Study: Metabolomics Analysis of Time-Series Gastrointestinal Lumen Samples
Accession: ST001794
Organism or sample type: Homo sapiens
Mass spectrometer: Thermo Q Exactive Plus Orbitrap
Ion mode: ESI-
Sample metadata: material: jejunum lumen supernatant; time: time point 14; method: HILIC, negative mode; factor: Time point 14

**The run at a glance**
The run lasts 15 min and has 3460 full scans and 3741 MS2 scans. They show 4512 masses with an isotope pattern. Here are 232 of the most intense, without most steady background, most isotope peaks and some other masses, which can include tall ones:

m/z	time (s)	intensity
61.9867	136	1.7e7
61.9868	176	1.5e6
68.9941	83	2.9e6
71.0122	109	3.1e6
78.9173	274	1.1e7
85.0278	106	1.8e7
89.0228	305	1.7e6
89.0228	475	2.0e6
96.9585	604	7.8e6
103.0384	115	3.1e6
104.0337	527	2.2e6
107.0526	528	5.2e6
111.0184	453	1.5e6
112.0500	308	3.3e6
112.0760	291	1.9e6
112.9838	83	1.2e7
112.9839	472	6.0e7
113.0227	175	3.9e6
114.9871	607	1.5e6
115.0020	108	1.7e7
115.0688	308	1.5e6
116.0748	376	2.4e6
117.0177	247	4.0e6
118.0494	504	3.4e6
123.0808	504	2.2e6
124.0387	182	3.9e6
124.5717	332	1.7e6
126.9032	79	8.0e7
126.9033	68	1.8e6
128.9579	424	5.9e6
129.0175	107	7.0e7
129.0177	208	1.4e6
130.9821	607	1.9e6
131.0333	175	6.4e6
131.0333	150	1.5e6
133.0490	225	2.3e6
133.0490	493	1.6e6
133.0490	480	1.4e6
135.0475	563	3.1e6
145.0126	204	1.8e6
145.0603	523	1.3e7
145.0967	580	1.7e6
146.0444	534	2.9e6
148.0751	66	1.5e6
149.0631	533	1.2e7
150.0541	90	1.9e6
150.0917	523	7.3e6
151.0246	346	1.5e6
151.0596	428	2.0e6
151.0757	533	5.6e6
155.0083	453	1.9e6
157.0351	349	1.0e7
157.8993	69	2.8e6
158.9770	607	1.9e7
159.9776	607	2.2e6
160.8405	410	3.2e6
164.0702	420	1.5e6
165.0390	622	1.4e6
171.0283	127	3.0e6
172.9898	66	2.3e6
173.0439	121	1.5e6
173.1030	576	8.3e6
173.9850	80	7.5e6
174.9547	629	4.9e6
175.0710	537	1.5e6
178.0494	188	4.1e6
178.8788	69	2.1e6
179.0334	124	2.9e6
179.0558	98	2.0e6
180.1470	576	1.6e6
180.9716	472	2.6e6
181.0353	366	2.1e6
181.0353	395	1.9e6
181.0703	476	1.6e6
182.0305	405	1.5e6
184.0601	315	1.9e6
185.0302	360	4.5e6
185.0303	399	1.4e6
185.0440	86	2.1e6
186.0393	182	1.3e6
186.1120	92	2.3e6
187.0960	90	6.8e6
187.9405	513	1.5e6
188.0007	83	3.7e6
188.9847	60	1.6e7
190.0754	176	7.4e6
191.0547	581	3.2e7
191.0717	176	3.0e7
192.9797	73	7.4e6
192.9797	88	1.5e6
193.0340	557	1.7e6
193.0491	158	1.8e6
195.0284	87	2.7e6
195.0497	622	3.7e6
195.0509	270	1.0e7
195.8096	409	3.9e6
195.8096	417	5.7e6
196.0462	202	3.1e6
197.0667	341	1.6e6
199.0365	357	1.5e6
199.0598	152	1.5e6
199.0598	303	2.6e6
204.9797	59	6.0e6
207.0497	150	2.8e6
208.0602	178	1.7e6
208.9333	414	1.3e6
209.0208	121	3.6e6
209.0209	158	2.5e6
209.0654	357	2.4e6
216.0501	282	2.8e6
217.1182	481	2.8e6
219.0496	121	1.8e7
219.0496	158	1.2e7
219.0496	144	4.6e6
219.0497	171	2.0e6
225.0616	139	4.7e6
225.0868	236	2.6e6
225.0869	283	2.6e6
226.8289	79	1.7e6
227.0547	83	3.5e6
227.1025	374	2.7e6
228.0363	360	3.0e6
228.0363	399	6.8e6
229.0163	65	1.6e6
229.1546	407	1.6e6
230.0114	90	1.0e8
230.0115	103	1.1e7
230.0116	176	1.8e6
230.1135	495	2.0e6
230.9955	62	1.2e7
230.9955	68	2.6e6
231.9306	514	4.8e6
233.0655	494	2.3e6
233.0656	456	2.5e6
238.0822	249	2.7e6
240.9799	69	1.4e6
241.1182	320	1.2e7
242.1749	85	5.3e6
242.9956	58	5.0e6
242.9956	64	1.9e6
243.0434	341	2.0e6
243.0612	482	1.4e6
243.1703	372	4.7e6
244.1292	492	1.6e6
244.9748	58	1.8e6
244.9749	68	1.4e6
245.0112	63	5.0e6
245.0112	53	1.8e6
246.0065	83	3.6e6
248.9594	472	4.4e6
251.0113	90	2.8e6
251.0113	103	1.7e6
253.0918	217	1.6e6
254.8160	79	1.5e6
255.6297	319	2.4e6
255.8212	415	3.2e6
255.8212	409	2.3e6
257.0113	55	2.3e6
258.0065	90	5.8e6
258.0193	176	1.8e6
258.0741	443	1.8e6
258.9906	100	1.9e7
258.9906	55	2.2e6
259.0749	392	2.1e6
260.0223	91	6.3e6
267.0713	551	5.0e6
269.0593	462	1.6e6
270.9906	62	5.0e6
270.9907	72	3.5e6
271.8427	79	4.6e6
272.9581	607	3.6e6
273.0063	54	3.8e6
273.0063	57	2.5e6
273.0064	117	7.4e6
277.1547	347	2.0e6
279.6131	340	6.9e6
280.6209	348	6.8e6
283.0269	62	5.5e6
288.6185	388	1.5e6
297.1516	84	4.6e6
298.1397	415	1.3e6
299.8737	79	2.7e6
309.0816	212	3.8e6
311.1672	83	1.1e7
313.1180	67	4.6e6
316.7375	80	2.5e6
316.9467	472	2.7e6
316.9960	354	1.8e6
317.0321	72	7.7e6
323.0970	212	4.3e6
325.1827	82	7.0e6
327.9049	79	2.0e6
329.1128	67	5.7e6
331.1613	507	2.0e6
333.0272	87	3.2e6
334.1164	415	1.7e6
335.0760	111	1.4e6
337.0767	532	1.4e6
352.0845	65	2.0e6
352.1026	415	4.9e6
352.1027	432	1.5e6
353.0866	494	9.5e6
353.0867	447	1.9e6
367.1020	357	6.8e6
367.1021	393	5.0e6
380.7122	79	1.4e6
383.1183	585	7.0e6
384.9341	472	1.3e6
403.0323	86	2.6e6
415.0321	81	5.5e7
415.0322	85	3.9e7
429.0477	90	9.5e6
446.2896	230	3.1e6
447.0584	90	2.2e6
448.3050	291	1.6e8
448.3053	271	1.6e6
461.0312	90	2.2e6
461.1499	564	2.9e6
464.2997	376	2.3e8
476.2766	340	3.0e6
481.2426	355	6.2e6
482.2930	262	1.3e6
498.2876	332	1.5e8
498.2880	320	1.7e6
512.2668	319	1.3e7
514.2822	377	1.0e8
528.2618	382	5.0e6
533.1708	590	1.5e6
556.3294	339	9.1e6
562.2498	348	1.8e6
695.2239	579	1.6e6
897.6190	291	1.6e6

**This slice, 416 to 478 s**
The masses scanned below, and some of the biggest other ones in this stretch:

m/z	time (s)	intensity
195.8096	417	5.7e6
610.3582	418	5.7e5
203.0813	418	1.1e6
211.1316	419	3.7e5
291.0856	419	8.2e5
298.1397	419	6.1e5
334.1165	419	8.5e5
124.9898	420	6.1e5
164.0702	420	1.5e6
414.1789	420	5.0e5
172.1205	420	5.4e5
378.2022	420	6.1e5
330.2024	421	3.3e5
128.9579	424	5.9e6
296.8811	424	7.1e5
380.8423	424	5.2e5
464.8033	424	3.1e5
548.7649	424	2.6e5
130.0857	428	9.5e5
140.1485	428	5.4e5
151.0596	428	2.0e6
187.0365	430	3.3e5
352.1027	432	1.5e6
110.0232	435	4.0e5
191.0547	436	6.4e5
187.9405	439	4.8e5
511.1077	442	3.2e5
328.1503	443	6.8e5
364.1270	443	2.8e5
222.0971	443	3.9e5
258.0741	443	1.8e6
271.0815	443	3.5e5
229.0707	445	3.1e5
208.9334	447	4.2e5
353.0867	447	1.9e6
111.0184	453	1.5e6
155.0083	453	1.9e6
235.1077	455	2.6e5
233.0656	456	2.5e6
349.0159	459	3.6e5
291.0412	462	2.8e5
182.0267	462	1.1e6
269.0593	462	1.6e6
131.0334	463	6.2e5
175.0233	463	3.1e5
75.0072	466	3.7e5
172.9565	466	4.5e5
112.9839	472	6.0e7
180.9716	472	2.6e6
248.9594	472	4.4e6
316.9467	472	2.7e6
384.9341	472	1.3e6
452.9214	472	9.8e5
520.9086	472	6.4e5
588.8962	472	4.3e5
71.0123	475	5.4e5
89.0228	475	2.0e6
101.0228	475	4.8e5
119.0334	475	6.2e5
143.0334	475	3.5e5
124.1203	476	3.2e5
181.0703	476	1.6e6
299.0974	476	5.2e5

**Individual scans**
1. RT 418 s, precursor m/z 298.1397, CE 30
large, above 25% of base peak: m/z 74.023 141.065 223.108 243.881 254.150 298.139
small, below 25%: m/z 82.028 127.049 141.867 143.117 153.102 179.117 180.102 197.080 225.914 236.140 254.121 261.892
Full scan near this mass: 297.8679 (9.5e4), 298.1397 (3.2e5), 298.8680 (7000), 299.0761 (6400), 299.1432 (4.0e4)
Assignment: Likely formula C13H21N3O5 ([M-H]-, ion C13H20N3O5-).
Assigned peaks: m/z 298.139 C13H20N3O5- precursor | m/z 254.150 C12H20N3O3- | m/z 223.108 C11H15N2O3- | m/z 197.080 C10H13O4- | m/z 180.102 C10H14NO2- | m/z 179.117 C10H15N2O- | m/z 153.102 C8H13N2O- | m/z 141.065 C6H9N2O2- | m/z 82.028 C4H4NO- | m/z 74.023 C2H4NO2-
Chance of each structure for C13H21N3O5 [M-H]-: CCC(C)C(NC(=O)C1CCC(=O)N1)C(=O)NCC(=O)O (in silico), p=0.13 | not listed, p=0.87

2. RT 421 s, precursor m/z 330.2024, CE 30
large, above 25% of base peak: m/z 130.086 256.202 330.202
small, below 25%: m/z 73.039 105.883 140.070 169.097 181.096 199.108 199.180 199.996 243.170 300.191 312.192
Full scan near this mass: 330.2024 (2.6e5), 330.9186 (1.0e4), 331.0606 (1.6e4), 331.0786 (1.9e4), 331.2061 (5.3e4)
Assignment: Likely formula C15H29N3O5 ([M-H]-, ion C15H28N3O5-).
Assigned peaks: m/z 330.202 C15H28N3O5- precursor | m/z 300.191 C14H26N3O4- | m/z 199.180 C11H23N2O- | m/z 199.108 C9H15N2O3- | m/z 169.097 C8H13N2O2- | m/z 140.070 C7H10NO2- | m/z 130.086 C6H12NO2-
Chance of each structure for C15H29N3O5 [M-H]-: Ser-Leu-Leu, CC(C)CC(NC(=O)C(CC(C)C)NC(=O)C(N)CO)C(=O)O, p=0.06 | Ser-Ile-Leu, CCC(C)C(NC(=O)C(N)CO)C(=O)NC(CC(C)C)C(=O)O, p=0.05 | Ser-Ile-Ile, CCC(C)C(NC(=O)C(NC(=O)C(N)CO)C(C)CC)C(=O)O, p=0.04 | Ser-Leu-Ile, CCC(C)C(NC(=O)C(CC(C)C)NC(=O)C(N)CO)C(=O)O, p=0.04 | not listed, p=0.81

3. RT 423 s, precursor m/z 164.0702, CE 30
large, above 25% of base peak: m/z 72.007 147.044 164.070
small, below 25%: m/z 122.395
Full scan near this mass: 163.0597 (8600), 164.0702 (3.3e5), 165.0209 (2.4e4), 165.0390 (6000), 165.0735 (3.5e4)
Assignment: Phenylalanine, NC(Cc1ccccc1)C(=O)O; C9H11NO2, [M-H]-. No standard was run.
Assigned peaks: m/z 164.070 C9H10NO2- precursor | m/z 147.044 C9H7O2- | m/z 72.007 C2H2NO2-
Chance of each structure for C9H11NO2 [M-H]-: Phenylalanine, NC(Cc1ccccc1)C(=O)O, p=0.97 | not listed, p=0.03

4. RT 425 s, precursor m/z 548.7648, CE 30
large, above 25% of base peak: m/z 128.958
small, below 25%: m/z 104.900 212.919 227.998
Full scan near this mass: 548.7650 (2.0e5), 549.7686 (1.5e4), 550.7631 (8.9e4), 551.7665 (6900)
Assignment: Reads as inorganic or metal-containing ion.

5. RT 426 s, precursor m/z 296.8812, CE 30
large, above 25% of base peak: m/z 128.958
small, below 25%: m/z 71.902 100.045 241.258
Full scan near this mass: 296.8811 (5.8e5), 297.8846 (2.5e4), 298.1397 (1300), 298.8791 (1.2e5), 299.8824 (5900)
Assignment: Reads as inorganic or metal-containing ion.

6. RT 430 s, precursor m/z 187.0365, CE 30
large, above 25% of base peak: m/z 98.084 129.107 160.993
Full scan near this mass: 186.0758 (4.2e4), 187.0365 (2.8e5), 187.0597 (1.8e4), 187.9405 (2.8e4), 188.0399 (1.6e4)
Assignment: Tentatively CCC(C)SSc1ncc[nH]1 or a related isomer (C7H12N2S2, [M-H]-).

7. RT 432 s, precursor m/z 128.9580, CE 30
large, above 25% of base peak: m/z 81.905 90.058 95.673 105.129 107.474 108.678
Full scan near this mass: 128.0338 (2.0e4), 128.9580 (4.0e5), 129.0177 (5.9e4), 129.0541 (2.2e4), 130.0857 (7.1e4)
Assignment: Best ion formula, uncertain: C3HN2S2-. Some main peaks are unassigned, so the spectrum may be mixed.

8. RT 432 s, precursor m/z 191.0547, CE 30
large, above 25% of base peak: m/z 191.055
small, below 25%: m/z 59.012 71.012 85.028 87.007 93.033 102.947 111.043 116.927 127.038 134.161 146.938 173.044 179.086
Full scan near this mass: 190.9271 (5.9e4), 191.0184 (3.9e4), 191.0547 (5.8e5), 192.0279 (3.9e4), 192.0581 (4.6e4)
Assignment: Composition C7H11O6-; not identified further.
Assigned peaks: m/z 191.055 C7H11O6- precursor | m/z 173.044 C7H9O5- | m/z 127.038 C6H7O3- | m/z 111.043 C6H7O2- | m/z 93.033 C6H5O- | m/z 87.007 C3H3O3- | m/z 85.028 C4H5O2- | m/z 71.012 C3H3O2-

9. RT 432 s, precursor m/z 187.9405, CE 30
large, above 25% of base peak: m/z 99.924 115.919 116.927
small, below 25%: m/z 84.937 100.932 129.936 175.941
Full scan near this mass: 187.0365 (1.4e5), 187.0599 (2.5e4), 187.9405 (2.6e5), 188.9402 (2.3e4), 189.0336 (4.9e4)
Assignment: Reads as inorganic or metal-containing ion.

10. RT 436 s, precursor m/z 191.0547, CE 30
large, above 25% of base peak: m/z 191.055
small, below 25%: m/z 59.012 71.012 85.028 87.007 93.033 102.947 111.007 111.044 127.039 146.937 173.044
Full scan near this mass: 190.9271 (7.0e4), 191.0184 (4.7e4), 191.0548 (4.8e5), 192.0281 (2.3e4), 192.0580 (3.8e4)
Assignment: Composition C7H11O6-; not identified further.
Assigned peaks: m/z 191.055 C7H11O6- precursor | m/z 173.044 C7H9O5- | m/z 127.039 C6H7O3- | m/z 111.044 C6H7O2- | m/z 111.007 C5H3O3- | m/z 93.033 C6H5O- | m/z 87.007 C3H3O3- | m/z 85.028 C4H5O2- | m/z 71.012 C3H3O2- | m/z 59.012 C2H3O2-

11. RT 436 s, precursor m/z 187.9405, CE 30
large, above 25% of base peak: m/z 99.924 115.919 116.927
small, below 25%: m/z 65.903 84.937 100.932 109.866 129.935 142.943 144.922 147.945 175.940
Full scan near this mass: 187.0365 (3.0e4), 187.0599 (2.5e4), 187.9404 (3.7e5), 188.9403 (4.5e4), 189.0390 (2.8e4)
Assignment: Reads as inorganic or metal-containing ion.

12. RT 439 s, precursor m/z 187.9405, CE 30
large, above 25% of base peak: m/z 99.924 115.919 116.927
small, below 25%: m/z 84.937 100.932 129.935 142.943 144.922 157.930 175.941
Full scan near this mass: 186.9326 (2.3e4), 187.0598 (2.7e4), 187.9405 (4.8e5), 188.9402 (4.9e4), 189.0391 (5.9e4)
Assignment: Reads as inorganic or metal-containing ion.

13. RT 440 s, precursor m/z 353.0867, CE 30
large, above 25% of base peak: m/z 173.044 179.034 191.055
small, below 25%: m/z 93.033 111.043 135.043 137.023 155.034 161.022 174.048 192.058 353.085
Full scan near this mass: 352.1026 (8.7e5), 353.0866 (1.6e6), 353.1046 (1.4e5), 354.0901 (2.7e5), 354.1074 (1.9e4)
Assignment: Composition C16H17O9-; not identified further.
Assigned peaks: m/z 353.085 C16H17O9- precursor | m/z 191.055 C7H11O6- | m/z 179.034 C9H7O4- | m/z 173.044 C7H9O5- | m/z 135.043 C8H7O2-

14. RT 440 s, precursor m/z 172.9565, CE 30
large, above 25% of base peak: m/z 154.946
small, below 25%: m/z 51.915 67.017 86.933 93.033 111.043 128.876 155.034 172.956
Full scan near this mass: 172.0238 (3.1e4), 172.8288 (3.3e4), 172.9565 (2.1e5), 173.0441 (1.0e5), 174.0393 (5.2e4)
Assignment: Reads as inorganic or metal-containing ion. A better scan would help confirm this.

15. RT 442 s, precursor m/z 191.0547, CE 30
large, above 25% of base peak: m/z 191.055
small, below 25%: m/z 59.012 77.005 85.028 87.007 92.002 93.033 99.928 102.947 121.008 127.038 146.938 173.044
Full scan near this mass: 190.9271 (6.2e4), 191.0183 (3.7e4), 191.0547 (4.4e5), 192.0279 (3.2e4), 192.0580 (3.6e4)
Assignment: [M-H]- of C7H12O6, probably Quinic acid, O=C(O)C1(O)CC(O)C(O)C(O)C1.
Assigned peaks: m/z 191.055 C7H11O6- precursor | m/z 173.044 C7H9O5- | m/z 127.038 C6H7O3- | m/z 93.033 C6H5O- | m/z 87.007 C3H3O3- | m/z 85.028 C4H5O2- | m/z 59.012 C2H3O2- acetate or sugar cross-ring ion
Chance of each structure for C7H12O6 [M-H]-: Quinic acid, O=C(O)C1(O)CC(O)C(O)C(O)C1, p=0.87 | not listed, p=0.13

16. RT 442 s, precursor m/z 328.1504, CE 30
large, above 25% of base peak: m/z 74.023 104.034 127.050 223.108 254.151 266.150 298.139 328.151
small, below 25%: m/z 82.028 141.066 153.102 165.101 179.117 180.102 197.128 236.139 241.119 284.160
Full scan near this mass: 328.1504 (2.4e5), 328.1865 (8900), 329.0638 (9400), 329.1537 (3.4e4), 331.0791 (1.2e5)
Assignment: Ranked ion formulas (unconfirmed): C14H22N3O6-, score 0.66; C12H27NO7P-, score 0.16. Top candidate: [M-H]- of C14H23N3O6. If C14H22N3O6-: assigned ions: 298.139 C13H20N3O5-, 284.160 C13H22N3O4-, 266.150 C13H20N3O3-, 236.139 C12H18N3O2-, 223.108 C11H15N2O3-, 197.128 C10H17N2O2-, 180.102 C10H14NO2-, 179.117 C10H15N2O-, 165.101 C9H13N2O-, 153.102 C8H13N2O-, 141.066 C6H9N2O2-, 127.050 C5H7N2O2-, 104.034 C3H6NO3-, 82.028 C4H4NO-, 74.023 C2H4NO2-. Losses from the precursor: CH2O to 298.139, CO2 to 284.160.

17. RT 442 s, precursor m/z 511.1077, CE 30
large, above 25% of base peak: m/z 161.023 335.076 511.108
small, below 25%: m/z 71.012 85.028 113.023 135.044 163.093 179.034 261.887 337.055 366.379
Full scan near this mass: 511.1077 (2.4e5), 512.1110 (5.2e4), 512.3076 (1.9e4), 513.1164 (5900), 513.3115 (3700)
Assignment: Likely formula C22H24O14 ([M-H]-, ion C22H23O14-).
Assigned peaks: m/z 511.108 C22H23O14- precursor | m/z 179.034 C9H7O4- | m/z 161.023 C9H5O3- | m/z 135.044 C8H7O2- | m/z 113.023 C5H5O3-
Chance of each structure for C22H24O14 [M-H]-: O=C(C=Cc1ccc(O)c(OC2OC(C(=O)O)C(O)C(O)C2O)c1)OC1CC2(O)CC(OC2=O)C1O (in silico), p=0.05 | O=C(C=Cc1ccc(OC2OC(C(=O)O)C(O)C(O)C2O)c(O)c1)OC1CC2(O)CC(OC2=O)C1O (in silico), p=0.05 | not listed, p=0.90

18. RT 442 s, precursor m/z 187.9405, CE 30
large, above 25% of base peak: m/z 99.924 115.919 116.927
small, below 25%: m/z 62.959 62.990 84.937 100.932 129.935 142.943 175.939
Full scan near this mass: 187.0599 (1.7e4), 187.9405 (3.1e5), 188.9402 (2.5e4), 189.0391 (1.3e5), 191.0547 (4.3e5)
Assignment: Reads as inorganic or metal-containing ion.

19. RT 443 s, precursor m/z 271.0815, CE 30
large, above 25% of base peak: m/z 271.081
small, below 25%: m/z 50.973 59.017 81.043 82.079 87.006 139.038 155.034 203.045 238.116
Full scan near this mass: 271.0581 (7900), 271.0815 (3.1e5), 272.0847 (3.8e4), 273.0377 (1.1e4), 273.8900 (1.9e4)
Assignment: Best ion formula, uncertain: C12H15O7-.
Assigned peaks: m/z 271.081 C12H15O7- precursor | m/z 155.034 C7H7O4- | m/z 139.038 C7H7O3-

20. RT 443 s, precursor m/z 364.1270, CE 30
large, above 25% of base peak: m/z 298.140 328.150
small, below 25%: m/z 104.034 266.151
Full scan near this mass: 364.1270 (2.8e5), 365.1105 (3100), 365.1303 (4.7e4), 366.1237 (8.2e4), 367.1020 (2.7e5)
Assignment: Likely formula C14H23N3O6 ([M+Cl]-, ion C14H23ClN3O6-). A better scan would help confirm this.
Assigned peaks: m/z 328.150 C14H22N3O6- | m/z 298.140 C13H20N3O5- | m/z 104.034 C3H6NO3-
Chance of each structure for C14H23N3O6 [M+Cl]-: CCC(C)C(NC(=O)C1CCC(=O)N1)C(=O)NC(CO)C(=O)O (in silico), p=0.07 | CC(C)CC(NC(=O)C1CCC(=O)N1)C(=O)NC(CO)C(=O)O (in silico), p=0.05 | not listed, p=0.88

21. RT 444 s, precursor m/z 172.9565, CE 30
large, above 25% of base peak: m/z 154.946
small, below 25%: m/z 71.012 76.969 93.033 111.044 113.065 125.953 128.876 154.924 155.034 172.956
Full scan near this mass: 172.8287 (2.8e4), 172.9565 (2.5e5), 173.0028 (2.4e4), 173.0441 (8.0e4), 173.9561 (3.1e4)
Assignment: Reads as inorganic or metal-containing ion.

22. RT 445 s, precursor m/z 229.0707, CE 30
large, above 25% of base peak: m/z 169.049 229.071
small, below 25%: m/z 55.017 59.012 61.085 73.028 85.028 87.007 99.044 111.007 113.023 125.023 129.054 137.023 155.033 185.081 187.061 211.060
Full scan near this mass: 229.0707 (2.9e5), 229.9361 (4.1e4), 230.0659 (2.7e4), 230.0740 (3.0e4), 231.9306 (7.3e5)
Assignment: Composition C10H13O6-; not identified further.
Assigned peaks: m/z 229.071 C10H13O6- precursor | m/z 211.060 C10H11O5- | m/z 185.081 C9H13O4- | m/z 169.049 C8H9O4- | m/z 155.033 C7H7O4- | m/z 137.023 C7H5O3- | m/z 129.054 C6H9O3- | m/z 125.023 C6H5O3- | m/z 113.023 C5H5O3- | m/z 111.007 C5H3O3- | m/z 99.044 C5H7O2- | m/z 87.007 C3H3O3- | m/z 85.028 C4H5O2- | m/z 73.028 C3H5O2-

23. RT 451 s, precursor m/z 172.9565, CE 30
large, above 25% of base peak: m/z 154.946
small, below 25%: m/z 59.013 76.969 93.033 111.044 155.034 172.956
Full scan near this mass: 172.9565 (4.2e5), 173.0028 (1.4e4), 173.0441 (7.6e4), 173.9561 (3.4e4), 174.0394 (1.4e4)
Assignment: Reads as inorganic or metal-containing ion.

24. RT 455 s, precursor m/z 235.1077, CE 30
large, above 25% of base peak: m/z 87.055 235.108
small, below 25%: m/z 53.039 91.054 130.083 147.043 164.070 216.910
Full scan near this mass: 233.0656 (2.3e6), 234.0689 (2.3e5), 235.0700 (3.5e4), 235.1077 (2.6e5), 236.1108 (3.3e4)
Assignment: Composition C12H15N2O3-; not identified further.
Assigned peaks: m/z 235.108 C12H15N2O3- precursor | m/z 164.070 C9H10NO2- | m/z 147.043 C9H7O2- | m/z 91.054 C7H7- | m/z 87.055 C3H7N2O-

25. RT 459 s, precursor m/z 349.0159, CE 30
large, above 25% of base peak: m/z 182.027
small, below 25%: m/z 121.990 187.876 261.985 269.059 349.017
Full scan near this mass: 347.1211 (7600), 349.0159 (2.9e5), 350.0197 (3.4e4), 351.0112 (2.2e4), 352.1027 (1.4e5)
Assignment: Likely formula C11H14N2O7S2 ([M-H]-, ion C11H13N2O7S2-). Class: Carboxylic acids and derivatives.
Assigned peaks: m/z 349.017 C11H13N2O7S2- precursor | m/z 269.059 C11H13N2O4S- | m/z 182.027 C8H8NO2S- | m/z 121.990 C2H4NO3S-
Chance of each structure for C11H14N2O7S2 [M-H]-: CC(=O)Nc1ccc(OS(=O)(=O)O)c(SCC(N)C(=O)O)c1 (in silico), p=0.16 | NC(CSC(Cc1ccc(OS(=O)(=O)O)cc1)=NO)C(=O)O (in silico), p=0.03 | not listed, p=0.81

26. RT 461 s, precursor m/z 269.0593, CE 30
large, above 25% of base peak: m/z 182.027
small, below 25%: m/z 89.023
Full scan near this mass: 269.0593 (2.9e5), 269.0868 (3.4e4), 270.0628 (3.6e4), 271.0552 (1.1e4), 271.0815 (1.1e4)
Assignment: Likely formula C11H14N2O4S ([M-H]-, ion C11H13N2O4S-). Class: Carboxylic acids and derivatives.
Assigned peaks: m/z 182.027 C8H8NO2S-
Chance of each structure for C11H14N2O4S [M-H]-: 3-(Cystein-S-yl)paracetamol, CC(=O)Nc1ccc(O)c(SCC(N)C(=O)O)c1, p=0.39 | not listed, p=0.61

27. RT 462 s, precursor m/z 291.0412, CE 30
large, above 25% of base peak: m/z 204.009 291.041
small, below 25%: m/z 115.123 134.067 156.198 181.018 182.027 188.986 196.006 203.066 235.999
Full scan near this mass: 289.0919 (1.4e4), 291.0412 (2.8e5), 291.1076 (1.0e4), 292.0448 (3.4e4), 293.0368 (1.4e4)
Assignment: Comes out with scan 26, and the two masses fit one molecule, C11H14N2O4S, as [M-H]- there and [M+Na-2H]- here. Tentatively 3-(Cystein-S-yl)paracetamol, CC(=O)Nc1ccc(O)c(SCC(N)C(=O)O)c1 (C11H14N2O4S, [M+Na-2H]-). Another ion of the same compound would help confirm this.
Assigned peaks: m/z 291.041 C11H12N2NaO4S- precursor | m/z 204.009 C8H7NNaO2S- | m/z 181.018 C8H7NO2S-•

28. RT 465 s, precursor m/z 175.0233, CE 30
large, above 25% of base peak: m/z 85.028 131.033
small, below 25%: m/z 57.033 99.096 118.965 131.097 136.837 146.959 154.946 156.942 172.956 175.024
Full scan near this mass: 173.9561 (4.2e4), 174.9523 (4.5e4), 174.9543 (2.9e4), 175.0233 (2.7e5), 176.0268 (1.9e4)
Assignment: Composition C6H7O6-; not identified further. May be an in-source fragment.
Assigned peaks: m/z 175.024 C6H7O6- precursor | m/z 131.033 C5H7O4- | m/z 85.028 C4H5O2-

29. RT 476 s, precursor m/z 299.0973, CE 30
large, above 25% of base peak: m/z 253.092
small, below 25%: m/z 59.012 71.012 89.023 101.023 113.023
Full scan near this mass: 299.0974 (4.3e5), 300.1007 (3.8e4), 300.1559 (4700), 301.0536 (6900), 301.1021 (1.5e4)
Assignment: Composition C10H19O10-; not identified further.
Assigned peaks: m/z 253.092 C9H17O8- | m/z 113.023 C5H5O3- | m/z 101.023 C4H5O3- | m/z 89.023 C3H5O3- | m/z 71.012 C3H3O2- | m/z 59.012 C2H3O2-

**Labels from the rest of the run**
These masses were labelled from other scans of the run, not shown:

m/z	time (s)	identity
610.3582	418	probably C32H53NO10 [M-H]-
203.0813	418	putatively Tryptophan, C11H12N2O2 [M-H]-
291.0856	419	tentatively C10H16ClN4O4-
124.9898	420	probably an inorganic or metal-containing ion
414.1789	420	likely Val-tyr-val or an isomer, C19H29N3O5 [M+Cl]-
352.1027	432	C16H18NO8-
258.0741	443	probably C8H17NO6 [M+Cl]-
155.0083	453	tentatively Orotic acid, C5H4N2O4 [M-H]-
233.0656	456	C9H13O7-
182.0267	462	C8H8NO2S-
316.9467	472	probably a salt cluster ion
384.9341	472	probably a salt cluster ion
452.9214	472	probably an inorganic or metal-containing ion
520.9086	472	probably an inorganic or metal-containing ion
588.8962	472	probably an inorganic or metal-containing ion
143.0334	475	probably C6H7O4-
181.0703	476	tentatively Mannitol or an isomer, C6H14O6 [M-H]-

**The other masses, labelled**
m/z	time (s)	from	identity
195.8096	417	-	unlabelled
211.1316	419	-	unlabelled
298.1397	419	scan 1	probably C13H21N3O5 [M-H]-
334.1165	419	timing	probably [M+Cl]- of the molecule that gives 298.1397 (C13H21N3O5)
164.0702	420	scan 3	Phenylalanine, C9H11NO2 [M-H]-
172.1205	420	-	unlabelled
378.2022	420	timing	probably [M-H]- of the molecule that gives 414.1789 (likely Val-tyr-val or an isomer)
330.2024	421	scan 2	probably C15H29N3O5 [M-H]-
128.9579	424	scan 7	tentatively C3HN2S2- (the spectrum may be mixed)
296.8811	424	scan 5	probably an inorganic or metal-containing ion
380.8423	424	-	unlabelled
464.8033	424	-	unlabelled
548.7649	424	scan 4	probably an inorganic or metal-containing ion
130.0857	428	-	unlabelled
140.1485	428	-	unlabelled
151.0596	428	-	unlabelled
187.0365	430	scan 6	tentatively CCC(C)SSc1ncc[nH]1 or an isomer, C7H12N2S2 [M-H]-
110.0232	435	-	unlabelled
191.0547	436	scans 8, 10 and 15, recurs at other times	likely Quinic acid, C7H12O6 [M-H]- (perhaps background, or a peak's tail)
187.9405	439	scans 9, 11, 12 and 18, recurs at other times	probably an inorganic or metal-containing ion (perhaps background, or a peak's tail)
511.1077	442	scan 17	probably C22H24O14 [M-H]-
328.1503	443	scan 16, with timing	probably [M-H]- of the molecule that gives 364.1270 (C14H23N3O6)
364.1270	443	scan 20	probably C14H23N3O6 [M+Cl]-
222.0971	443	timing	probably [M-H]- of the molecule that gives 258.0741 (C8H17NO6)
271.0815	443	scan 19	tentatively C12H15O7-
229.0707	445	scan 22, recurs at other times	C10H13O6- (perhaps background, or a peak's tail)
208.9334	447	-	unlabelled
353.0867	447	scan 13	C16H17O9-
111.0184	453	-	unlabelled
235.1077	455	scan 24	C12H15N2O3-
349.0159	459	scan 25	probably C11H14N2O7S2 [M-H]-
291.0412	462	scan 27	tentatively 3-(Cystein-S-yl)paracetamol, C11H14N2O4S [M+Na-2H]-
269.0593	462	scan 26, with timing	probably [M-H]- of the molecule that gives 291.0412 (tentatively 3-(Cystein-S-yl)paracetamol)
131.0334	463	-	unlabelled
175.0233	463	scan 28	probably C6H7O6-
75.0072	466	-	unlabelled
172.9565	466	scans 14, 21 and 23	probably an inorganic or metal-containing ion
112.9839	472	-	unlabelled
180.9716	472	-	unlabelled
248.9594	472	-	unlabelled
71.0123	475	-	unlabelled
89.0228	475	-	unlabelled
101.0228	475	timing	probably an in-source fragment of the molecule that gives 299.0974 (C10H19O10-)
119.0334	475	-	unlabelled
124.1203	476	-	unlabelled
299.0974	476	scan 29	C10H19O10-

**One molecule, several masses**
- At 419 s, 2 masses probably come from one molecule, C13H21N3O5: 298.1397 [M-H]- and 334.1165 [M+Cl]-.
- At 420 s, 2 masses probably come from one molecule, likely Val-tyr-val or an isomer (C19H29N3O5): 414.1789 [M+Cl]- and 378.2022 [M-H]-.
- At 443 s, 2 masses probably come from one molecule, C14H23N3O6: 364.1270 [M+Cl]- and 328.1503 [M-H]-.
- At 443 s, 2 masses probably come from one molecule, C8H17NO6: 258.0741 [M+Cl]- and 222.0971 [M-H]-.
- At 462 s, 2 masses probably come from one molecule, tentatively 3-(Cystein-S-yl)paracetamol (C11H14N2O4S): 291.0412 [M+Na-2H]- and 269.0593 [M-H]-.